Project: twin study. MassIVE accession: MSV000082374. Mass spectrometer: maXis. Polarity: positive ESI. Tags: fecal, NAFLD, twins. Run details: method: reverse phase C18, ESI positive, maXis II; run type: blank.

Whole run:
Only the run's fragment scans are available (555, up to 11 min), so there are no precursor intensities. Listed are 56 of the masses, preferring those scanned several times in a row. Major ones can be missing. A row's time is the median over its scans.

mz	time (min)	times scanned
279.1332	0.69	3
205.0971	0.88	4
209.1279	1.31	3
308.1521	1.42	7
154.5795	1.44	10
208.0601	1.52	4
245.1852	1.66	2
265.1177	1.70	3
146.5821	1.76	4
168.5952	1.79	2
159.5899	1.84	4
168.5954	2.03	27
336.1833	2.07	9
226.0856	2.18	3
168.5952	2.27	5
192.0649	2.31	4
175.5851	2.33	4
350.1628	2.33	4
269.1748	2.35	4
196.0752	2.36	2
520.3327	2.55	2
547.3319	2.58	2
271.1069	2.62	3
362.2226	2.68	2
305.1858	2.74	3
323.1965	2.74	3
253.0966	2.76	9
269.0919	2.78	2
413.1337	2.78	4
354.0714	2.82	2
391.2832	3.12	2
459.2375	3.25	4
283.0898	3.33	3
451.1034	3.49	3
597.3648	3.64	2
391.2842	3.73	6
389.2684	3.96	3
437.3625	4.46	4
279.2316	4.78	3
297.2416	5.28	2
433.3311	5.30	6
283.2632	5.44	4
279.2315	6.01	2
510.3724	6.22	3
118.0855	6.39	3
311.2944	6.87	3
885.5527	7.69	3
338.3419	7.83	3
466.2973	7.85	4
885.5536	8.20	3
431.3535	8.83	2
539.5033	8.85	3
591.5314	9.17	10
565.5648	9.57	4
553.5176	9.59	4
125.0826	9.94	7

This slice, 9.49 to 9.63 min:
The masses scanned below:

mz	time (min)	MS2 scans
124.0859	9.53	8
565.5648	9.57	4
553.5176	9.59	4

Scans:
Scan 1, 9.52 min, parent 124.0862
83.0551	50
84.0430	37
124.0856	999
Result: Composition C6H10N3+; not identified further. This scan alone may not settle the call.

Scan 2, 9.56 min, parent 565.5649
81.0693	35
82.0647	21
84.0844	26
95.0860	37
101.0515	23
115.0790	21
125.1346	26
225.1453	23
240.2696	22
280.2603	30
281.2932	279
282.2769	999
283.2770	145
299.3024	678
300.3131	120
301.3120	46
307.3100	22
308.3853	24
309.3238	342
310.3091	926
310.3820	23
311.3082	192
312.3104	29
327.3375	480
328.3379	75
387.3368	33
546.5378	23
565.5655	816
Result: [M+H]+ of C36H72N2O2; probably N-[2-(hexadecanoylamino)ethyl]octadecanamide, CCCCCCCCCCCCCCCCCC(=O)NCCNC(=O)CCCCCCCCCCCCCCC or a near isomer. Confidence 0.72.

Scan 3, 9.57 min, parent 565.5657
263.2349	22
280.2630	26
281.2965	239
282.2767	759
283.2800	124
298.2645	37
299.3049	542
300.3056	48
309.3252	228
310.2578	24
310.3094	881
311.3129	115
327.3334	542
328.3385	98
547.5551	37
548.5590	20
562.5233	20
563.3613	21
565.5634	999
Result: [M+H]+ of C36H72N2O2; probably N-[2-(hexadecanoylamino)ethyl]octadecanamide, CCCCCCCCCCCCCCCCCC(=O)NCCNC(=O)CCCCCCCCCCCCCCC or a near isomer. Confidence 0.72.

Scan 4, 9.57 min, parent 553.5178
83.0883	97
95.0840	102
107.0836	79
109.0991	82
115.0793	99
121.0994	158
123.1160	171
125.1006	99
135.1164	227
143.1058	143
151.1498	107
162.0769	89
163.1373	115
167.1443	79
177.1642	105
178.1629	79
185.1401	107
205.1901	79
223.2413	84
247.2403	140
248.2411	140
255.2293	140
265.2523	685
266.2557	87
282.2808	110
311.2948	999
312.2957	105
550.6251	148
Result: Ion formula probably C35H69O4+. Confidence 0.80.

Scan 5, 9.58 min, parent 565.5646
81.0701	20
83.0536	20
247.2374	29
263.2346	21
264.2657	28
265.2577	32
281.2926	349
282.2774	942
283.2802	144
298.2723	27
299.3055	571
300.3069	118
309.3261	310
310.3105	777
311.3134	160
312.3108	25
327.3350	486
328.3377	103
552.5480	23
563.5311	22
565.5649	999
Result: [M+H]+ of C36H72N2O2; probably N-[2-(hexadecanoylamino)ethyl]octadecanamide, CCCCCCCCCCCCCCCCCC(=O)NCCNC(=O)CCCCCCCCCCCCCCC or a near isomer. Confidence 0.72.

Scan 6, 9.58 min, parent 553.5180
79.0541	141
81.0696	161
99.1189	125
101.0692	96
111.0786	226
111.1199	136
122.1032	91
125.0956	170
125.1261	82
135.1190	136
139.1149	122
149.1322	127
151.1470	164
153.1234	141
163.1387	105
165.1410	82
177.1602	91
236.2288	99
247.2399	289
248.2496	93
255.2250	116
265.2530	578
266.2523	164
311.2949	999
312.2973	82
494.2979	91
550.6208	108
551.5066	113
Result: Ion formula probably C35H69O4+. Confidence 0.80.

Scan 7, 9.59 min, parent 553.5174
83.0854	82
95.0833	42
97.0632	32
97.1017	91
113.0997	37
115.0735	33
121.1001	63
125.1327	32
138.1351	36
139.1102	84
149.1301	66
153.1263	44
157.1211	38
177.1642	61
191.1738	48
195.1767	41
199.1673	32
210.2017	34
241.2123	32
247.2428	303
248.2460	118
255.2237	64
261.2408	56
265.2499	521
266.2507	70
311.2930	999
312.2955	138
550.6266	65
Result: Composition C35H69O4+; not identified further. Confidence 0.97.

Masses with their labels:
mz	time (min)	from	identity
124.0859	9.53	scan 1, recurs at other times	probably C6H10N3+ (perhaps background, or a peak's tail)
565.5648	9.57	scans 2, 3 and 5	likely N-[2-(hexadecanoylamino)ethyl]octadecanamide or an isomer, C36H72N2O2 [M+H]+, usually a lab contaminant
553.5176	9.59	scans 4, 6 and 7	tentatively C35H69O4+